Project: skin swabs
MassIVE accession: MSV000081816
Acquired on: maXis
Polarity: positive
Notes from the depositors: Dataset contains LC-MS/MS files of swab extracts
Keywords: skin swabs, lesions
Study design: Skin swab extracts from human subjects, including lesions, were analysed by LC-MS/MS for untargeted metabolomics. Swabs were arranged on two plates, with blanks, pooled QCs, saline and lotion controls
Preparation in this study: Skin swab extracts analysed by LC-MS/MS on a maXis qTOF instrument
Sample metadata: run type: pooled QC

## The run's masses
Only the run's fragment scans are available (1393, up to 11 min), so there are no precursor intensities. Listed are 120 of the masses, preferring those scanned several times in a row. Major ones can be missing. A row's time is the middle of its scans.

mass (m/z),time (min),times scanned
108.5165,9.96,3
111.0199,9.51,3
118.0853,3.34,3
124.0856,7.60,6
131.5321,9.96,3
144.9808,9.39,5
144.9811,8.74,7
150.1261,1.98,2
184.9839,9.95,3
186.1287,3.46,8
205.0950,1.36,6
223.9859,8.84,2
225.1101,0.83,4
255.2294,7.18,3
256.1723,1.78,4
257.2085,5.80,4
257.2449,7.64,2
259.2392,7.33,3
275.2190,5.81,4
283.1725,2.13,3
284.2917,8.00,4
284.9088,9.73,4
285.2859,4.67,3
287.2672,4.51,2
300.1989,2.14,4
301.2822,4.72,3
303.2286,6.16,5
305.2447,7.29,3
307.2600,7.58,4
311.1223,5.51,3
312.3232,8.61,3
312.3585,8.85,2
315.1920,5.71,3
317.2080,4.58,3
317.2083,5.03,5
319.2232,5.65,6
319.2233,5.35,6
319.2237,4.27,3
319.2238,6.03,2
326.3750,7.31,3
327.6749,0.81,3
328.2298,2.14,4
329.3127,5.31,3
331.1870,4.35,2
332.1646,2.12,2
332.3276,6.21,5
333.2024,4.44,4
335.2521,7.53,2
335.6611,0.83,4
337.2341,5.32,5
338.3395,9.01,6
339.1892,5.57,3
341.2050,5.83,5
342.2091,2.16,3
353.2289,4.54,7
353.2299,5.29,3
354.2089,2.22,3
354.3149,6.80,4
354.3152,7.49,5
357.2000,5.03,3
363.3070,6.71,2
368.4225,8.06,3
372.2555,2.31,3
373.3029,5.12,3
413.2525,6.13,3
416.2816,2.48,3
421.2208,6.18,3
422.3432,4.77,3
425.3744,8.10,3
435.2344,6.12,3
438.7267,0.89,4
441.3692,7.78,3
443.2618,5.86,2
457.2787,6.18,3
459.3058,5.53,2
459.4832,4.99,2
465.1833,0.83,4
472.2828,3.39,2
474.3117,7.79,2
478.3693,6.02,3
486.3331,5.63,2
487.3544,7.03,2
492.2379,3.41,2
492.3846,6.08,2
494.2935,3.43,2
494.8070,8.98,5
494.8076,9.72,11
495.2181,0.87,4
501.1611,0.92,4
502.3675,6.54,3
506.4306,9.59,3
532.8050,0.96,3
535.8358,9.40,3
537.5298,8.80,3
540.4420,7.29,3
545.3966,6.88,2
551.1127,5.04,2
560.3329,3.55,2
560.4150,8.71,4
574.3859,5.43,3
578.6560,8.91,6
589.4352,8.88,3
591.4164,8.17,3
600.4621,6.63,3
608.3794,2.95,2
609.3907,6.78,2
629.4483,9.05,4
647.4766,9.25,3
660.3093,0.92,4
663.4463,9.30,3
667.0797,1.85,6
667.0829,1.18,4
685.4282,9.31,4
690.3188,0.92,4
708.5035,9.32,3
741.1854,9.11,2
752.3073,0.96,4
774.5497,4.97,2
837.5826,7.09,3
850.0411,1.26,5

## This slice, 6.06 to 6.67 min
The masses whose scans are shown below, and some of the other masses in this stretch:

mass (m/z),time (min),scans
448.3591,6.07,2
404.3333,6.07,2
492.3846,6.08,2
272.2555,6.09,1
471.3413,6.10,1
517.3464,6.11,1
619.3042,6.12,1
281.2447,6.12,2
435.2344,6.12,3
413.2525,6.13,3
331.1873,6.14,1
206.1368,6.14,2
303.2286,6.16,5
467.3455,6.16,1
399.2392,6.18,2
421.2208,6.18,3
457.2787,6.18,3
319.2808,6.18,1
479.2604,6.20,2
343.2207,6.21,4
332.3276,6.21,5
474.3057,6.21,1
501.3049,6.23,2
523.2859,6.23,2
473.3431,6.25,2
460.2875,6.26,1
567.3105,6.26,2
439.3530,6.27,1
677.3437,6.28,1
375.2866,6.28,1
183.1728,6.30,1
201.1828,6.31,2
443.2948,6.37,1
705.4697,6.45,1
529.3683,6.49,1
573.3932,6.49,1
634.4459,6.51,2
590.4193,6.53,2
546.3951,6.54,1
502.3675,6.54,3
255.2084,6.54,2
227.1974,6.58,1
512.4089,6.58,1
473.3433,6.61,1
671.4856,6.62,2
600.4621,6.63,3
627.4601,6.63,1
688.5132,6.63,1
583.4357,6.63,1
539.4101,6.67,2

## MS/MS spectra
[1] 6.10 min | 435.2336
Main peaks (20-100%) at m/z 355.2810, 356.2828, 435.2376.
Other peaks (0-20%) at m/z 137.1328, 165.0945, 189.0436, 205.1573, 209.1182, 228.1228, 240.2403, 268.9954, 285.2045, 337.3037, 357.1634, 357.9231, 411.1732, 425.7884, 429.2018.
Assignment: [M+Na]+ of C19H40O7S; a weak lead is 2-[2-(2-tridecoxyethoxy)ethoxy]ethyl hydrogen sulfate, CCCCCCCCCCCCCOCCOCCOCCOS(=O)(=O)O or something close to it. A better scan would help confirm this. (p = 0.68).
Peak formulas, by exact mass:
  m/z 137.1328 C10H17+
  m/z 355.2810 C19H40NaO4+ loss of SO3
  m/z 435.2376 C19H40NaO7S+ (precursor)

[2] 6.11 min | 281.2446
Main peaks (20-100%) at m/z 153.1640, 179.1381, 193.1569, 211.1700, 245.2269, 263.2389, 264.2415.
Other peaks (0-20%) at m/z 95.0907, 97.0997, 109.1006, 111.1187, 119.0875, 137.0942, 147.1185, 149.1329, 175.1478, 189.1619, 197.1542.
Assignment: Ion formula probably C18H33O2+. (p = 0.55).
Peak formulas, by exact mass:
  m/z 97.0997 C7H13+ loss of C11H20O2
  m/z 109.1006 C8H13+ loss of C10H20O2
  m/z 137.0942 C9H13O+ loss of C9H20O
  m/z 147.1185 C11H15+
  m/z 149.1329 C11H17+ loss of C7H16O2
  m/z 153.1640 C11H21+ loss of C7H12O2
  m/z 193.1569 C13H21O+ loss of C5H12O
  m/z 197.1542 C12H21O2+ loss of C6H12
  m/z 211.1700 C13H23O2+ loss of C5H10
  m/z 245.2269 C18H29+ loss of 2 H2O
  m/z 263.2389 C18H31O+ loss of H2O

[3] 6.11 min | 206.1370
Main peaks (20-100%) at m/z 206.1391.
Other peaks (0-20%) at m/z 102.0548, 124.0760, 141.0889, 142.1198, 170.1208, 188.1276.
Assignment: Likely formula C9H19NO4 ([M+H]+, ion C9H20NO4+). (p = 0.82).
Structure candidates for C9H19NO4 [M+H]+, most likely first:
  17% Dexpanthenol, CC(C)(CO)C(O)C(=O)NCCCO
  12% CC(NCCCCCC(=O)O)C(O)O
  71% not listed
Peak formulas, by exact mass:
  m/z 102.0548 C4H8NO2+ loss of C5H12O2
  m/z 124.0760 C7H10NO+
  m/z 141.0889 C8H13O2+
  m/z 188.1276 C9H18NO3+ loss of H2O
  m/z 206.1391 C9H20NO4+ (precursor)

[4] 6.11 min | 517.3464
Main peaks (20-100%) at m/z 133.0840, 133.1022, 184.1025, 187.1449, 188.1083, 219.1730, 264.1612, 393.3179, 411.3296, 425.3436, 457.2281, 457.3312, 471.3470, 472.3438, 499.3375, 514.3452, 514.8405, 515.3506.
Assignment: Composition C31H49O6+; not identified further. A better scan would help confirm this. Much of the strong signal is not assigned to this ion.

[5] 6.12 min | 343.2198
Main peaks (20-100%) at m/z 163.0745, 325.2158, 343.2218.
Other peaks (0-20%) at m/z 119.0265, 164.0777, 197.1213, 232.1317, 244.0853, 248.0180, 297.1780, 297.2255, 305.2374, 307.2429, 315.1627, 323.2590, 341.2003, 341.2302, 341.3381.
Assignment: Ion formula probably C20H32NaO3+. A better scan would help confirm this.

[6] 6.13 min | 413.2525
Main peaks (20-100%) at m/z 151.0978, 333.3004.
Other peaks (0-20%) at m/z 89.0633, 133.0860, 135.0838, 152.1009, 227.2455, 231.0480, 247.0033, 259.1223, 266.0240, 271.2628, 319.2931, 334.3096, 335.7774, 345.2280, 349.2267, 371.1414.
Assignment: Comes out with scan 1, and the two masses fit one molecule, C19H40O7S, as [M+Na]+ there and [M+H]+ here. So this ion is probably C19H41O7S+.
Structure candidates for C19H40O7S [M+H]+, most likely first:
  35% 2-[2-(2-tridecoxyethoxy)ethoxy]ethyl hydrogen sulfate, CCCCCCCCCCCCCOCCOCCOCCOS(=O)(=O)O
  65% not listed
Peak formulas, by exact mass:
  m/z 135.0838 C6H15OS+
  m/z 151.0978 C6H15O4+
  m/z 271.2628 C17H35O2+ loss of C2H6O5S
  m/z 333.3004 C19H41O4+ loss of SO3

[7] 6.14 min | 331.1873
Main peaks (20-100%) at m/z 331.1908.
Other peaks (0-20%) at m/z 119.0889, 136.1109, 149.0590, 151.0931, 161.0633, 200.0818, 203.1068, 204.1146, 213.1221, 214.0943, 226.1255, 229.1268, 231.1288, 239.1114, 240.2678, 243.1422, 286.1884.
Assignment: Ion formula probably C20H27O4+. A better scan would help confirm this.

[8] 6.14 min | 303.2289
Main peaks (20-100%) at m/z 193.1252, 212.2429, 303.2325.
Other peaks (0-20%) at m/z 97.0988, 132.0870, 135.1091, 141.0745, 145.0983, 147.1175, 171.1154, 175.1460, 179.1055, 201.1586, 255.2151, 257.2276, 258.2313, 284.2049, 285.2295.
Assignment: Composition C20H31O2+; not identified further. A better scan would help confirm this.

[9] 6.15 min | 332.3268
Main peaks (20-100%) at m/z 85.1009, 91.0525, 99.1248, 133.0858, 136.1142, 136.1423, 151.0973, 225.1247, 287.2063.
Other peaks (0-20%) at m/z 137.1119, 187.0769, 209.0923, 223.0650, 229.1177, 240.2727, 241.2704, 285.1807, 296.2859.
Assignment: Ion formula probably C23H42N+. A better scan would help confirm this.

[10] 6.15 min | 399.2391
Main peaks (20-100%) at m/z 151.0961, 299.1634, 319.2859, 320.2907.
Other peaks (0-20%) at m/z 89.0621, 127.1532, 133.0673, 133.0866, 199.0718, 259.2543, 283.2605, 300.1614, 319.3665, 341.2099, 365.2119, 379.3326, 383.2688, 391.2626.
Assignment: [M+H]+ of C18H38O7S; a weak lead is 2-[2-(2-dodecoxyethoxy)ethoxy]ethyl hydrogen sulfate, CCCCCCCCCCCCOCCOCCOCCOS(=O)(=O)O or something close to it. (p = 0.61). Likely class: Organic sulfuric acids and derivatives. A better scan would help confirm this.
Peak formulas, by exact mass:
  m/z 133.0866 C6H13O3+
  m/z 151.0961 C6H15O4+
  m/z 319.2859 C18H39O4+ loss of SO3

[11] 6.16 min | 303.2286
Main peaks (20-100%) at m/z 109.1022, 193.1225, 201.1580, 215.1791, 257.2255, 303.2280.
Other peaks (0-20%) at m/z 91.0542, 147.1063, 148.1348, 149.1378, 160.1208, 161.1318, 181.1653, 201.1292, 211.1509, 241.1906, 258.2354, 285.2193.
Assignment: Composition C18H32NaO2+; not identified further. This ion alone may not settle the call.

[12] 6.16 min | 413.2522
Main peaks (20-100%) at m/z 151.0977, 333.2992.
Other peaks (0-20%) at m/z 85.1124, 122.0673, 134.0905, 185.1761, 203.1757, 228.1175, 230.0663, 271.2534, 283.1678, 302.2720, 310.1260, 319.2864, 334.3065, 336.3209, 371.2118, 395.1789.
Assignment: Appears at about the same time as scan 1, and the two masses fit one molecule, C19H40O7S, as [M+Na]+ there and [M+H]+ here. [M+H]+ of C19H40O7S; a weak lead is 2-[2-(2-tridecoxyethoxy)ethoxy]ethyl hydrogen sulfate, CCCCCCCCCCCCCOCCOCCOCCOS(=O)(=O)O or something close to it. (p = 0.51). Likely class: Organic sulfuric acids and derivatives. A better scan would help confirm this.
Peak formulas, by exact mass:
  m/z 151.0977 C6H15O4+
  m/z 319.2864 C18H39O4+ loss of CH2O3S
  m/z 333.2992 C19H41O4+ loss of SO3

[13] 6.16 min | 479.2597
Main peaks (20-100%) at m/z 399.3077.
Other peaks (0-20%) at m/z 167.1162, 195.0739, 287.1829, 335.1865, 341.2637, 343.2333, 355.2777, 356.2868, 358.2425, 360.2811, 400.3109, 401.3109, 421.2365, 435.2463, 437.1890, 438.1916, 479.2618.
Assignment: Ion formula probably C21H44NaO8S+. (p = 0.68). Likely class: Organic sulfuric acids and derivatives. A better scan would help confirm this.
Structure candidates for C21H44O8S [M+Na]+, most likely first:
  31% CCCCCCCCCCCCCOCCOCCOCCOCCOS(=O)(=O)O
  69% not listed
Peak formulas, by exact mass:
  m/z 355.2777 C19H40NaO4+ loss of C2H4O4S
  m/z 399.3077 C21H44NaO5+ loss of SO3
  m/z 479.2618 C21H44NaO8S+ (precursor)

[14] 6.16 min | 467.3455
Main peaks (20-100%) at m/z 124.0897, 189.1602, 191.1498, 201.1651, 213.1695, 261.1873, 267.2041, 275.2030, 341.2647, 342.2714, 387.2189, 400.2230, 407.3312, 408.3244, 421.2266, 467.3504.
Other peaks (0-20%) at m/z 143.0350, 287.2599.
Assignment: Ion formula probably C31H47O3+. A better scan would help confirm this. Much of the strong signal is not assigned to this ion.

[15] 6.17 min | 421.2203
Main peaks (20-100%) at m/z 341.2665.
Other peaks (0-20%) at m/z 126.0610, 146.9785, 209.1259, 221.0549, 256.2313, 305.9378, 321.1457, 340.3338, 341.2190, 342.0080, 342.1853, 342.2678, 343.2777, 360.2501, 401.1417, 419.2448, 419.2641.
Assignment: Appears at about the same time as scan 10, and together they fit one molecule, C18H38O7S, as [M+H]+ there and [M+Na]+ here. [M+Na]+ of C18H38O7S; a weak lead is 2-[2-(2-dodecoxyethoxy)ethoxy]ethyl hydrogen sulfate, CCCCCCCCCCCCOCCOCCOCCOS(=O)(=O)O or something close to it. A better scan would help confirm this. (p = 0.68).
Peak formulas, by exact mass:
  m/z 341.2665 C18H38NaO4+ loss of SO3

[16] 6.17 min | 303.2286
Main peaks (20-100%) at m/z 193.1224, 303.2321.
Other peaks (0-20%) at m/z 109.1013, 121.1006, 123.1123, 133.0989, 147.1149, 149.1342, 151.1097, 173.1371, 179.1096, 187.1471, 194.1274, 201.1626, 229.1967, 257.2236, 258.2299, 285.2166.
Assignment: Composition C18H32NaO2+; not identified further. This ion alone may not settle the call. (p = 0.95).
Peak formulas, by exact mass:
  m/z 109.1013 C8H13+ loss of C10H19NaO2
  m/z 121.1006 C9H13+ loss of C9H19NaO2
  m/z 149.1342 C11H17+ loss of C7H15NaO2
  m/z 229.1967 C17H25+
  m/z 285.2166 C18H30NaO+ loss of H2O
  m/z 303.2321 C18H32NaO2+ (precursor)

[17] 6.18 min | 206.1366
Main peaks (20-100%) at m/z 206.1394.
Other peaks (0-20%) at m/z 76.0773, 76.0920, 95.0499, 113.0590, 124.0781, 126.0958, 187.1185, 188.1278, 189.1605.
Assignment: Tentatively Dexpanthenol, CC(C)(CO)C(O)C(=O)NCCCO (C9H19NO4, [M+H]+). (p = 0.56).
Structure candidates for C9H19NO4 [M+H]+, most likely first:
  56% Dexpanthenol, CC(C)(CO)C(O)C(=O)NCCCO
  44% not listed
Peak formulas, by exact mass:
  m/z 76.0773 C3H10NO+ loss of C6H10O3
  m/z 95.0499 C6H7O+
  m/z 113.0590 C6H9O2+
  m/z 188.1278 C9H18NO3+ loss of H2O
  m/z 206.1394 C9H20NO4+ (precursor)

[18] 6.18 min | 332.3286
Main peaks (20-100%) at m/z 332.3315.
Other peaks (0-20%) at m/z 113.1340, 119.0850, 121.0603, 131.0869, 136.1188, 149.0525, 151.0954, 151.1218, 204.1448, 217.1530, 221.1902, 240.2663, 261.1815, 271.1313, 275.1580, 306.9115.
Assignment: Ion formula probably C23H42N+. A better scan would help confirm this.

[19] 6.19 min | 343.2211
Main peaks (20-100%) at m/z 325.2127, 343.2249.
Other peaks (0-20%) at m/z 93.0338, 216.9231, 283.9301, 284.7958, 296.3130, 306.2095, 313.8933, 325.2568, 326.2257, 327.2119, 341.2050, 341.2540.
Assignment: Ion formula probably C20H32NaO3+. A better scan would help confirm this. (p = 0.77).
Peak formulas, by exact mass:
  m/z 93.0338 C6H5O+
  m/z 325.2127 C20H30NaO2+ loss of H2O
  m/z 343.2249 C20H32NaO3+ (precursor)

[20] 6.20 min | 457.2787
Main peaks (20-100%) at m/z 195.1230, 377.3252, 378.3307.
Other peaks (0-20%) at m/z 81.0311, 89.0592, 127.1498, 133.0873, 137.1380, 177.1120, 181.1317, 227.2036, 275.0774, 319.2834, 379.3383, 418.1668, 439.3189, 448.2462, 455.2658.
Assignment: [M+H]+ of C21H44O8S; a weak lead is CCCCCCCCCCCCCOCCOCCOCCOCCOS(=O)(=O)O or something close to it. (p = 0.55). Likely class: Organic sulfuric acids and derivatives. A better scan would help confirm this.
Peak formulas, by exact mass:
  m/z 133.0873 C6H13O3+
  m/z 195.1230 C8H19O5+
  m/z 377.3252 C21H45O5+ loss of SO3

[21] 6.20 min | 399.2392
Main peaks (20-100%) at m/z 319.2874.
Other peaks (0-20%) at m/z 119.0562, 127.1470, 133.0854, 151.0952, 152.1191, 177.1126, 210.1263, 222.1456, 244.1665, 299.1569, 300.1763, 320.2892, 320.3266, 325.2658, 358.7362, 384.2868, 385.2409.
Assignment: [M+H]+ of C18H38O7S; a weak lead is 2-[2-(2-dodecoxyethoxy)ethoxy]ethyl hydrogen sulfate, CCCCCCCCCCCCOCCOCCOCCOS(=O)(=O)O or something close to it. (p = 0.59). Likely class: Organic sulfuric acids and derivatives. A better scan would help confirm this.
Peak formulas, by exact mass:
  m/z 127.1470 C9H19+
  m/z 133.0854 C6H13O3+
  m/z 151.0952 C6H15O4+
  m/z 177.1126 C8H17O4+
  m/z 319.2874 C18H39O4+ loss of SO3

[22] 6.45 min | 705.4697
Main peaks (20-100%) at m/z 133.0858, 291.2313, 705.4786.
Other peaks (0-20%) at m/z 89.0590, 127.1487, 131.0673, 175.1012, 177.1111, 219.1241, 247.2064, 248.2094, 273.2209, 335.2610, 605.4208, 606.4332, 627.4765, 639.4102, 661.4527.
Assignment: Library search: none. Formula: undetermined. Fragments with one fitting formula: 127.1487 C9H19+, 89.0590 C4H9O2+. Often a marker: 89.0590 (polyethylene glycol unit); isomers are possible.

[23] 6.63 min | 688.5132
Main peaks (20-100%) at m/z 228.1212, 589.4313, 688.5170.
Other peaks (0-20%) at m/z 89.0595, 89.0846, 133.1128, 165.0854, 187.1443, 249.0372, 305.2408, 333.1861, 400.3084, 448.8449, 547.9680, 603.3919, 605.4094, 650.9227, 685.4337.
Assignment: Ion formula probably C34H74NO12+. A better scan would help confirm this.

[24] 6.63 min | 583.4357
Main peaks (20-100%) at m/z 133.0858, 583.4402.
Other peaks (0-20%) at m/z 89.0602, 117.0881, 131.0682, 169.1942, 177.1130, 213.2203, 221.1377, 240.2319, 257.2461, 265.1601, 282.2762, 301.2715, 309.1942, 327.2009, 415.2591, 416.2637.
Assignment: [M+H]+ of C30H62O10; a weak lead is Polidocanol, CCCCCCCCCCCCOCCOCCOCCOCCOCCOCCOCCOCCOCCO or something close to it. (p = 0.56). Likely class: Organooxygen compounds.
Peak formulas, by exact mass:
  m/z 89.0602 C4H9O2+
  m/z 131.0682 C6H11O3+
  m/z 133.0858 C6H13O3+
  m/z 169.1942 C12H25+
  m/z 177.1130 C8H17O4+
  m/z 213.2203 C14H29O+
  m/z 221.1377 C10H21O5+
  m/z 257.2461 C16H33O2+
  m/z 265.1601 C19H21O+
  m/z 301.2715 C18H37O3+
  m/z 327.2009 C14H31O8+
  m/z 583.4402 C30H63O10+ (precursor)

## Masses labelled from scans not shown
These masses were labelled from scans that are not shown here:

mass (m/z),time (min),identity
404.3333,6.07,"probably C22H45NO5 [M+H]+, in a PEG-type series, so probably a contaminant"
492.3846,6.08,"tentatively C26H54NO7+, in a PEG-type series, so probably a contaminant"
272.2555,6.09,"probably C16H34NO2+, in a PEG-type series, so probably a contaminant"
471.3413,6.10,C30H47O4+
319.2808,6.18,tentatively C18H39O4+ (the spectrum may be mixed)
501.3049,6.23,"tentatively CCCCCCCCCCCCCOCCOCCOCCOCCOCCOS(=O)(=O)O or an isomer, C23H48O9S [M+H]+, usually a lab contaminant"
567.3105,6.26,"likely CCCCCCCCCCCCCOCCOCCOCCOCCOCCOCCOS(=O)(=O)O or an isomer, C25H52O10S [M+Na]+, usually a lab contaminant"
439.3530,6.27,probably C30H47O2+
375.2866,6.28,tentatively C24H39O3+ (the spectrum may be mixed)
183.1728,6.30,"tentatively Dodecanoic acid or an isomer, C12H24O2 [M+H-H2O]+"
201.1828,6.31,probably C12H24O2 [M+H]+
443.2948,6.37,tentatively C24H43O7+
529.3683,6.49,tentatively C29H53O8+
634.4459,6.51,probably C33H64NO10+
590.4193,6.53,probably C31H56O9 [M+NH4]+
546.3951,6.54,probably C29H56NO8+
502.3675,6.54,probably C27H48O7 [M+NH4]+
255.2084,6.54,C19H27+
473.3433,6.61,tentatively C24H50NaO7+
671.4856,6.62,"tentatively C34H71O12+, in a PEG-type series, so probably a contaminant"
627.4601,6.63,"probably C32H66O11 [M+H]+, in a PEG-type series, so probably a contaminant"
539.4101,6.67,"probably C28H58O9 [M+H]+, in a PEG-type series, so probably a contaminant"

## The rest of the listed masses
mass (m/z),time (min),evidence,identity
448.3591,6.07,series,"probably an ethoxylated polymer, one of a series 44.026 Da apart in neutral mass"
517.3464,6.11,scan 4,probably C31H49O6+ (the spectrum may be mixed)
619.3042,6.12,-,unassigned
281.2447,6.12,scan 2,tentatively C18H33O2+
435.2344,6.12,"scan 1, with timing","probably [M+Na]+ of the molecule that gives 413.2525 (C19H40O7S), usually a lab contaminant"
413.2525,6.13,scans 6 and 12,"tentatively 2-[2-(2-tridecoxyethoxy)ethoxy]ethyl hydrogen sulfate or an isomer, C19H40O7S [M+H]+, usually a lab contaminant"
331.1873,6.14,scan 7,tentatively C20H27O4+
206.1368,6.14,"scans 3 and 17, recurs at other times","tentatively Dexpanthenol, C9H19NO4 [M+H]+ (perhaps background, or a peak's tail)"
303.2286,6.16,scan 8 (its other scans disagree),probably C20H31O2+
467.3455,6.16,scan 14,tentatively C31H47O3+ (the spectrum may be mixed)
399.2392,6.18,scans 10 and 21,"tentatively 2-[2-(2-dodecoxyethoxy)ethoxy]ethyl hydrogen sulfate or an isomer, C18H38O7S [M+H]+, usually a lab contaminant"
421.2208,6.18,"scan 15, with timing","probably [M+Na]+ of the molecule that gives 399.2392 (C18H38O7S), usually a lab contaminant"
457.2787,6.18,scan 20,"tentatively CCCCCCCCCCCCCOCCOCCOCCOCCOS(=O)(=O)O or an isomer, C21H44O8S [M+H]+, usually a lab contaminant"
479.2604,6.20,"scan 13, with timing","probably [M+Na]+ of the molecule that gives 457.2787 (tentatively CCCCCCCCCCCCCOCCOCCOCCOCCOS(=O)(=O)O or an isomer), usually a lab contaminant"
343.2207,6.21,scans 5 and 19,tentatively C20H32NaO3+
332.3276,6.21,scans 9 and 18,tentatively C23H42N+
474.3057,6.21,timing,"probably [M+NH4]+ of the molecule that gives 457.2787 (tentatively CCCCCCCCCCCCCOCCOCCOCCOCCOS(=O)(=O)O or an isomer), usually a lab contaminant"
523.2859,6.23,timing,"probably [M+Na]+ of the molecule that gives 501.3049 (tentatively CCCCCCCCCCCCCOCCOCCOCCOCCOCCOS(=O)(=O)O or an isomer), usually a lab contaminant"
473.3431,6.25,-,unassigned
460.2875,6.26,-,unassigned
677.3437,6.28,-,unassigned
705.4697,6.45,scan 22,unassigned
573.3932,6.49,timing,probably [M+H]+ of the molecule that gives 590.4193 (C31H56O9)
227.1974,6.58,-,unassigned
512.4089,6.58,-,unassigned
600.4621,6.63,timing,"probably [M+NH4]+ of the molecule that gives 583.4357 (tentatively Polidocanol or an isomer), usually a lab contaminant"
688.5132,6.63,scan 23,tentatively C34H74NO12+
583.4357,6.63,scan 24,"tentatively Polidocanol or an isomer, C30H62O10 [M+H]+, usually a lab contaminant"

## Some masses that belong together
- At 6.13 min, 2 masses probably come from one molecule, tentatively 2-[2-(2-tridecoxyethoxy)ethoxy]ethyl hydrogen sulfate or an isomer (C19H40O7S), usually a lab contaminant: 413.2525 [M+H]+ and 435.2344 [M+Na]+.
- At 6.18 min, 2 masses probably come from one molecule, tentatively 2-[2-(2-dodecoxyethoxy)ethoxy]ethyl hydrogen sulfate or an isomer (C18H38O7S), usually a lab contaminant: 399.2392 [M+H]+ and 421.2208 [M+Na]+.
- At 6.18 min, 3 masses probably come from one molecule, tentatively CCCCCCCCCCCCCOCCOCCOCCOCCOS(=O)(=O)O or an isomer (C21H44O8S), usually a lab contaminant: 457.2787 [M+H]+, 479.2604 [M+Na]+ and 474.3057 [M+NH4]+.
- At 6.23 min, 2 masses probably come from one molecule, tentatively CCCCCCCCCCCCCOCCOCCOCCOCCOCCOS(=O)(=O)O or an isomer (C23H48O9S), usually a lab contaminant: 501.3049 [M+H]+ and 523.2859 [M+Na]+.
- At 6.53 min, 2 masses probably come from one molecule, C31H56O9: 590.4193 [M+NH4]+ and 573.3932 [M+H]+.
- At 6.63 min, 2 masses probably come from one molecule, tentatively Polidocanol or an isomer (C30H62O10), usually a lab contaminant: 583.4357 [M+H]+ and 600.4621 [M+NH4]+.